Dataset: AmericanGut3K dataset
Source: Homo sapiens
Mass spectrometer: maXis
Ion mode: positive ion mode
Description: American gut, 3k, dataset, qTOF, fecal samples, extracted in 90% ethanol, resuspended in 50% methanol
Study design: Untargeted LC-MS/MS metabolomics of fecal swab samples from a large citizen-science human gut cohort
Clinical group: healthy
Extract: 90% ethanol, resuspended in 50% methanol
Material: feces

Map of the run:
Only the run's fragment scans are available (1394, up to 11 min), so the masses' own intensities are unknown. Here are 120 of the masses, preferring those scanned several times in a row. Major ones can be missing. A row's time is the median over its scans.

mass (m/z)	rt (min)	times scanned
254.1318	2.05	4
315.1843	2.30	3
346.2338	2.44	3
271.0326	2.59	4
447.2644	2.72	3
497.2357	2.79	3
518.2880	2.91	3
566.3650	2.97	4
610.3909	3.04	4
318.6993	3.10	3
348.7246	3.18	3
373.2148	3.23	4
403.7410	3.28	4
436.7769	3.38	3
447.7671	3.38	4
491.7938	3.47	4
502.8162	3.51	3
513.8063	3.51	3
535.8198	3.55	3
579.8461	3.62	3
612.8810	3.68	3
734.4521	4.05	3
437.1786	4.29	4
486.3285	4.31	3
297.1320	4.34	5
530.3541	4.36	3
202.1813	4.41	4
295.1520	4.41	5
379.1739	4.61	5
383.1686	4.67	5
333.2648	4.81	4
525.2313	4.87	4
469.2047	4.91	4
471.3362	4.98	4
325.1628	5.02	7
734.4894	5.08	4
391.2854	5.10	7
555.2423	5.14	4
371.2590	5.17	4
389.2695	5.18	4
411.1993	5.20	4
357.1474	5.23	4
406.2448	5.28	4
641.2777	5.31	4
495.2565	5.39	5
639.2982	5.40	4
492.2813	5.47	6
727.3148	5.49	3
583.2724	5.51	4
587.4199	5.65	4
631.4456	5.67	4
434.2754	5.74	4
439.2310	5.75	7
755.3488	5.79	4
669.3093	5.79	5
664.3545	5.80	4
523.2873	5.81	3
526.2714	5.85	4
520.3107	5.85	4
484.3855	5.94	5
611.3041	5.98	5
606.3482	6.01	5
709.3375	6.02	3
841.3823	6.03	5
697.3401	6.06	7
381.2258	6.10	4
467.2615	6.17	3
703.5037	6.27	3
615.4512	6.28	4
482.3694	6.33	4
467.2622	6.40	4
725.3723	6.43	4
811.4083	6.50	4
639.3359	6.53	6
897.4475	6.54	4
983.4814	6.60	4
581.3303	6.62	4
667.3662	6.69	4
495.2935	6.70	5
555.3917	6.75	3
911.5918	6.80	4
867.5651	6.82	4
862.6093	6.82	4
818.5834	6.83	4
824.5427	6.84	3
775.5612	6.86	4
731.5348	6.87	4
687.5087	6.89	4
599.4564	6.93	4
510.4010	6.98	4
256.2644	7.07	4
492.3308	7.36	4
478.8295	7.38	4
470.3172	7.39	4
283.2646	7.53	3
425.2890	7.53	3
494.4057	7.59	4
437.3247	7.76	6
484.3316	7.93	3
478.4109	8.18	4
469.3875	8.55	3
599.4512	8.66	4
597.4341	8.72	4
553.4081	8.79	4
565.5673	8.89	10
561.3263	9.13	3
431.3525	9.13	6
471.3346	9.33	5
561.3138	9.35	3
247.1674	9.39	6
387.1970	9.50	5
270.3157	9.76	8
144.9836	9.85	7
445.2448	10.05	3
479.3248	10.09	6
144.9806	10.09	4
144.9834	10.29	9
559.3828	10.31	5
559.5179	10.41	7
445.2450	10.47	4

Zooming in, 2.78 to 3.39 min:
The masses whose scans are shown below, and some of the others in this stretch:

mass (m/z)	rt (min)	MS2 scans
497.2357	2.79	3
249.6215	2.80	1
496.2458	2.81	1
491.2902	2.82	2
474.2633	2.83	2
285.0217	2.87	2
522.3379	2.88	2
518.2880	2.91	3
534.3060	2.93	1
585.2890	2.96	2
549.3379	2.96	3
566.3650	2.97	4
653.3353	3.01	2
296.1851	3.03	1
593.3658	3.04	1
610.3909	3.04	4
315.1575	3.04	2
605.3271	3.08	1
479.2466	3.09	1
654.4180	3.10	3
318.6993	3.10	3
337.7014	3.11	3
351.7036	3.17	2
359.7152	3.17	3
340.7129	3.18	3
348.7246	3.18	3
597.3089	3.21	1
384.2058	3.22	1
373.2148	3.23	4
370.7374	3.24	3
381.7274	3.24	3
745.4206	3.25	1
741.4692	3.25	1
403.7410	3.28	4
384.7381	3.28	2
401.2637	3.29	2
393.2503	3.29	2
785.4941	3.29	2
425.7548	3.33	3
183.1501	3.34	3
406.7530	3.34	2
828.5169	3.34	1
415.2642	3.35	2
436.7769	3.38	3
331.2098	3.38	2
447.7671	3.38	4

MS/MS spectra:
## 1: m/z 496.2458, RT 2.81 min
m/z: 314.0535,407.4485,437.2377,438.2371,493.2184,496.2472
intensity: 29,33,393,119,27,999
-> Formula candidates: C25H39NO7P+ 0.10.

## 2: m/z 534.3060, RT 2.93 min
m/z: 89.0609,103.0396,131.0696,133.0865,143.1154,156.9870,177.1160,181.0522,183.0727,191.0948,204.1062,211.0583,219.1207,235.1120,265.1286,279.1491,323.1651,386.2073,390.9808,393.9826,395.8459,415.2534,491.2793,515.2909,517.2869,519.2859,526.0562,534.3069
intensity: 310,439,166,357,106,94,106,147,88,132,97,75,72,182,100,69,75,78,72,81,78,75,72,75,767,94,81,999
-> Small ions: 103.0396 C4H7O3+.

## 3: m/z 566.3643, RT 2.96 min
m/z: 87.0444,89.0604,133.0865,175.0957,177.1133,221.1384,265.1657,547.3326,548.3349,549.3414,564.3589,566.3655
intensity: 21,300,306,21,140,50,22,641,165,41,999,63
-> Small ions: 89.0604 C4H9O2+. Commonly read as 89.0604 (polyethylene glycol unit), though other structures fit.

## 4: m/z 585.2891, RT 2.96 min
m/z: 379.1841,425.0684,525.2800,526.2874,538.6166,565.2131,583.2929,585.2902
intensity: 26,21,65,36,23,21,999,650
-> Tentative composition C24H50KO13+. This scan alone may not settle the call.

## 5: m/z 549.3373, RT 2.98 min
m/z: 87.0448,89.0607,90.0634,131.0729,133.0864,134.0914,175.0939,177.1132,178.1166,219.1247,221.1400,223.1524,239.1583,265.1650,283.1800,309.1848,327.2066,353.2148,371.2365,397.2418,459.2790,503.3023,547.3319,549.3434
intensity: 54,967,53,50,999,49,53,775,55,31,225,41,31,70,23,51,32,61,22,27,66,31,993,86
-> Small ions: 87.0448 C4H7O2+.

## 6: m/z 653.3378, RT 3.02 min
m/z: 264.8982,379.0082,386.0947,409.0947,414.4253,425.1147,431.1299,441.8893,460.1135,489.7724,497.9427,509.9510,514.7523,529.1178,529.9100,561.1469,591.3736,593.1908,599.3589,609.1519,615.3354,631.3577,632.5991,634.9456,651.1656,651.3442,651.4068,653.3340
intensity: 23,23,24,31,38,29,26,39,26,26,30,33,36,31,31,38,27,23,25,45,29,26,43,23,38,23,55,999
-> Tentative composition C28H54NaO15+. Another ion of the same compound would help confirm this.

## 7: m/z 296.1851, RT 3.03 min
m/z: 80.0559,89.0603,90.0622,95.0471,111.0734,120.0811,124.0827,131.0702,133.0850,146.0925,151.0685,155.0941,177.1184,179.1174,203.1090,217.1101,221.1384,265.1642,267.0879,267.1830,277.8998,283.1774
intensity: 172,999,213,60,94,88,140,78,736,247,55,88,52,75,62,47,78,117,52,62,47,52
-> Tentative composition C16H26NO4+. This scan alone may not settle the call.
Annotated peaks:
m/z 120.0811 C8H10N+ (loss of C8H16O4)
m/z 131.0702 C6H11O3+ (loss of C10H15NO)

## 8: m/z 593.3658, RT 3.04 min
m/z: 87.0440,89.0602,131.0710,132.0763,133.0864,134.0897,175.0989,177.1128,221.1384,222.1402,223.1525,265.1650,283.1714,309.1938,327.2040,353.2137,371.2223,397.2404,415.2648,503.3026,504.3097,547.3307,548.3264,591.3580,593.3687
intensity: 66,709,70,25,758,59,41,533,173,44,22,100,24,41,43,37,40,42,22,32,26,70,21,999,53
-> Small ions: 89.0602 C4H9O2+, 87.0440 C4H7O2+. Commonly read as 89.0602 (polyethylene glycol unit), though other structures fit.

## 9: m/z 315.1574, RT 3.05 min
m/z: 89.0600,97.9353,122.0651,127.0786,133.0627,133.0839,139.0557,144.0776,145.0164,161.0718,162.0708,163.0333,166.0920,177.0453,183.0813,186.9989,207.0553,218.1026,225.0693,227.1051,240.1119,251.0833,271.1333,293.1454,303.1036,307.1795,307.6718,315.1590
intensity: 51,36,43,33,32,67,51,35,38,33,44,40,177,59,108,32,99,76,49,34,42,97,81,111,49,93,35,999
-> Tentative composition C19H23O4+. This scan alone may not settle the call.

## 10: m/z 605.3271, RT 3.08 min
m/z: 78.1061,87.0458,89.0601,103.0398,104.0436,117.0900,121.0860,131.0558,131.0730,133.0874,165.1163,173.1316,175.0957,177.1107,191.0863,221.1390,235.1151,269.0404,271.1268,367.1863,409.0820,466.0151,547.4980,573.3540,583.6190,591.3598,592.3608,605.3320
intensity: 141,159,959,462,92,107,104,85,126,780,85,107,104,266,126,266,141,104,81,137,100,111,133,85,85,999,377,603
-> Small ions: 173.1316 C13H17+, 121.0860 C5H13O3+, 89.0601 C4H9O2+. Commonly read as 89.0601 (polyethylene glycol unit), though other structures fit.

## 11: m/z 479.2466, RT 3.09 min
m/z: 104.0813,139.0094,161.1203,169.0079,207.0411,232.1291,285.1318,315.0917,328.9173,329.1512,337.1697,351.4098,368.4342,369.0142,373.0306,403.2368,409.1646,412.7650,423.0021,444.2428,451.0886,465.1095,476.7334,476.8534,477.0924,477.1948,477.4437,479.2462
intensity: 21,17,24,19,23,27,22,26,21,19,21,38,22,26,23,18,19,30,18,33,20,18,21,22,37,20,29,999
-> Tentative composition C20H40NaO11+. Another ion of the same compound would help confirm this.

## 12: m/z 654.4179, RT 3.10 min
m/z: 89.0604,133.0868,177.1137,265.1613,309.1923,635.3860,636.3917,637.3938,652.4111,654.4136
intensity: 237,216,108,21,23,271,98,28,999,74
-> Likely HO-PEG14-OH, OCCOCCOCCOCCOCCOCCOCCOCCOCCOCCOCCOCCOCCOCCO (C28H58O15, [M+NH4]+). What was isolated is the M+2 isotope of that ion.

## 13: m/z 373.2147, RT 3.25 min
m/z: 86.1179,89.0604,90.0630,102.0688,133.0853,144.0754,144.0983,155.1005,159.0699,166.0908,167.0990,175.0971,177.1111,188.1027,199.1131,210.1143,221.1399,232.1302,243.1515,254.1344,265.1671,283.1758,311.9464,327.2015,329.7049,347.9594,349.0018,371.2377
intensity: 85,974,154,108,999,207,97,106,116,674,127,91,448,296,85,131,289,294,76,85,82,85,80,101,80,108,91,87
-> Likely magnesium adduct ion: MgC11H33N4O8+.

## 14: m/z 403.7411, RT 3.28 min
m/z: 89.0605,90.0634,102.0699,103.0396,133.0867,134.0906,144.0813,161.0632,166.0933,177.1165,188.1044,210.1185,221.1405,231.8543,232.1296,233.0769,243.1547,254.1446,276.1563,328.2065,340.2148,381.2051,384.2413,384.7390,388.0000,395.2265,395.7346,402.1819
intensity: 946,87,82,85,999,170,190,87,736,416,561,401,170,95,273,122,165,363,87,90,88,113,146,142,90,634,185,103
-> Small ions: 144.0813 C10H10N+, 103.0396 C4H7O3+, 89.0605 C4H9O2+. Commonly read as 89.0605 (polyethylene glycol unit), though other structures fit.

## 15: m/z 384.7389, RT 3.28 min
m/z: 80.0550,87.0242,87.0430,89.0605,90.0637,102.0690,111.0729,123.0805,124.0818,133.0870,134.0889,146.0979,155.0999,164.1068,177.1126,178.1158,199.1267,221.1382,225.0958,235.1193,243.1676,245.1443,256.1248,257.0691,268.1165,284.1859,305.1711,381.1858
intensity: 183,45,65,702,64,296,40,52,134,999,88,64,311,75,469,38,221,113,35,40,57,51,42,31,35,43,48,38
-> Small ions: 123.0805 C8H11O+, 89.0605 C4H9O2+, 87.0430 C4H7O2+. Commonly read as 89.0605 (polyethylene glycol unit), though other structures fit.

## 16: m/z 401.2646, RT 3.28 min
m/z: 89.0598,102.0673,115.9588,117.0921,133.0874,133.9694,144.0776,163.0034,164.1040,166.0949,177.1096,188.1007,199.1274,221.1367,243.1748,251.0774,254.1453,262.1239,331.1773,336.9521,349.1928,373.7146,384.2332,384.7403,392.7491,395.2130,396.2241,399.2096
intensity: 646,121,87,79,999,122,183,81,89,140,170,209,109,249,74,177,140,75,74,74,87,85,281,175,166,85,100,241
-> Tentative composition C20H37N2O6+. This scan alone may not settle the call.
Annotated peaks:
m/z 89.0598 C4H9O2+
m/z 221.1367 C10H21O5+ (loss of C10H16N2O)
m/z 243.1748 C17H23O+

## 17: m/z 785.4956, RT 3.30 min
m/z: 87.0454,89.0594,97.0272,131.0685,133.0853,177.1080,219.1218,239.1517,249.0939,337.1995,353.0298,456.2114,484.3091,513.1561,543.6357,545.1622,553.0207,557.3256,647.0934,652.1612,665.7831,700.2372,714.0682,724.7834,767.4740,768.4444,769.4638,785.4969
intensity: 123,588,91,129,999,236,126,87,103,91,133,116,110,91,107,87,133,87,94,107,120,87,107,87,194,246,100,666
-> Tentative composition C34H74NO18+. What was isolated is the M+1 isotope of that ion.

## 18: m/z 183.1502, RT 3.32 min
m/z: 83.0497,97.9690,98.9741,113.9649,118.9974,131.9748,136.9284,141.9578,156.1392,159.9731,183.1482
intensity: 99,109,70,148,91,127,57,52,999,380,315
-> Tentative composition C10H19N2O+. This scan alone may not settle the call.

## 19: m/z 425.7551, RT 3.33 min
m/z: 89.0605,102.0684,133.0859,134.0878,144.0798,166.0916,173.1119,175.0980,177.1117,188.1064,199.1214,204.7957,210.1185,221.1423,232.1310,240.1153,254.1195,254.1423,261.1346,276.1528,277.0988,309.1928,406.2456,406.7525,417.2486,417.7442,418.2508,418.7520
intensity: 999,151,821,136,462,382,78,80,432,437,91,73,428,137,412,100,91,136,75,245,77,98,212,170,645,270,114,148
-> Small ions: 144.0798 C10H10N+, 89.0605 C4H9O2+. Commonly read as 89.0605 (polyethylene glycol unit), though other structures fit.

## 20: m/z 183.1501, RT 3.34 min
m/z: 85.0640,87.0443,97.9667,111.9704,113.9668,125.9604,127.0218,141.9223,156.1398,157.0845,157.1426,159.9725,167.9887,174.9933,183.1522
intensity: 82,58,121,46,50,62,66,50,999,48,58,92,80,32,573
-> Neutral losses: HCN to 156.1398.

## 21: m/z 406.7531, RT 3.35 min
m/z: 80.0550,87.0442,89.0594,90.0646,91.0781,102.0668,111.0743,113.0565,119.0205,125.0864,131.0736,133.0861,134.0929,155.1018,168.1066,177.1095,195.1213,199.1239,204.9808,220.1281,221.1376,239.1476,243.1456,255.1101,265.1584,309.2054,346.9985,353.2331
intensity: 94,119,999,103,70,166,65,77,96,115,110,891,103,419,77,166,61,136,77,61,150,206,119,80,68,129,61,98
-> Small ions: 89.0594 C4H9O2+, 87.0442 C4H7O2+. Commonly read as 89.0594 (polyethylene glycol unit), though other structures fit.

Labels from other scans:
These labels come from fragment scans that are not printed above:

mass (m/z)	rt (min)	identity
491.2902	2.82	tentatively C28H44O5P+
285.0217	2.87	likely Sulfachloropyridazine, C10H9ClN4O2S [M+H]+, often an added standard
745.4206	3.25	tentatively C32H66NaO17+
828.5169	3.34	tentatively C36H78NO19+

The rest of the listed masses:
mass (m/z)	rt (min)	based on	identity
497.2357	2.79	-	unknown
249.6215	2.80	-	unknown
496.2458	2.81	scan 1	unknown
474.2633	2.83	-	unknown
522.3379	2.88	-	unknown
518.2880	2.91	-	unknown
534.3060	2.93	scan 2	unknown
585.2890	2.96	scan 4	tentatively C24H50KO13+
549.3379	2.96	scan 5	unknown
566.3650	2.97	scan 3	unknown
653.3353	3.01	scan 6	tentatively C28H54NaO15+
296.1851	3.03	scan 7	tentatively C16H26NO4+
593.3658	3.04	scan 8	unknown
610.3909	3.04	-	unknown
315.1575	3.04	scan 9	tentatively C19H23O4+
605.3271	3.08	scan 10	unknown
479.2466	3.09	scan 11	tentatively C20H40NaO11+
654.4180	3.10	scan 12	perhaps an isotope peak of C28H62NO15+
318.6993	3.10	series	likely a PEG-type polymer or detergent, one of a series 44.026 Da apart in neutral mass
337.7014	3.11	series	likely a PEG-type polymer or detergent, one of a series 44.026 Da apart in neutral mass
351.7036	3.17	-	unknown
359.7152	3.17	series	likely a PEG-type polymer or detergent, one of a series 44.026 Da apart in neutral mass
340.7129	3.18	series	likely a PEG-type polymer or detergent, one of a series 44.026 Da apart in neutral mass
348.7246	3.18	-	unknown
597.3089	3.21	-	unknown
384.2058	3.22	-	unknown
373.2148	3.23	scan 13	probably a magnesium adduct ion
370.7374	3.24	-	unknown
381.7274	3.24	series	likely a PEG-type polymer or detergent, one of a series 44.026 Da apart in neutral mass
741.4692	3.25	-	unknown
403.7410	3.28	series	likely a PEG-type polymer or detergent, one of a series 44.026 Da apart in neutral mass
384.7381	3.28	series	likely a PEG-type polymer or detergent, one of a series 44.026 Da apart in neutral mass
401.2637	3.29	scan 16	tentatively C20H37N2O6+
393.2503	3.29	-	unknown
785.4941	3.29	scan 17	perhaps an isotope peak of C34H74NO18+
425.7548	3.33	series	likely a PEG-type polymer or detergent, one of a series 44.026 Da apart in neutral mass
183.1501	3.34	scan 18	tentatively C10H19N2O+
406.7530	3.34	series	likely a PEG-type polymer or detergent, one of a series 44.026 Da apart in neutral mass
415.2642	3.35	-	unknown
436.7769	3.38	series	likely a PEG-type polymer or detergent, one of a series 44.026 Da apart in neutral mass
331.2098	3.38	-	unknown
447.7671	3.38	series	likely a PEG-type polymer or detergent, one of a series 44.026 Da apart in neutral mass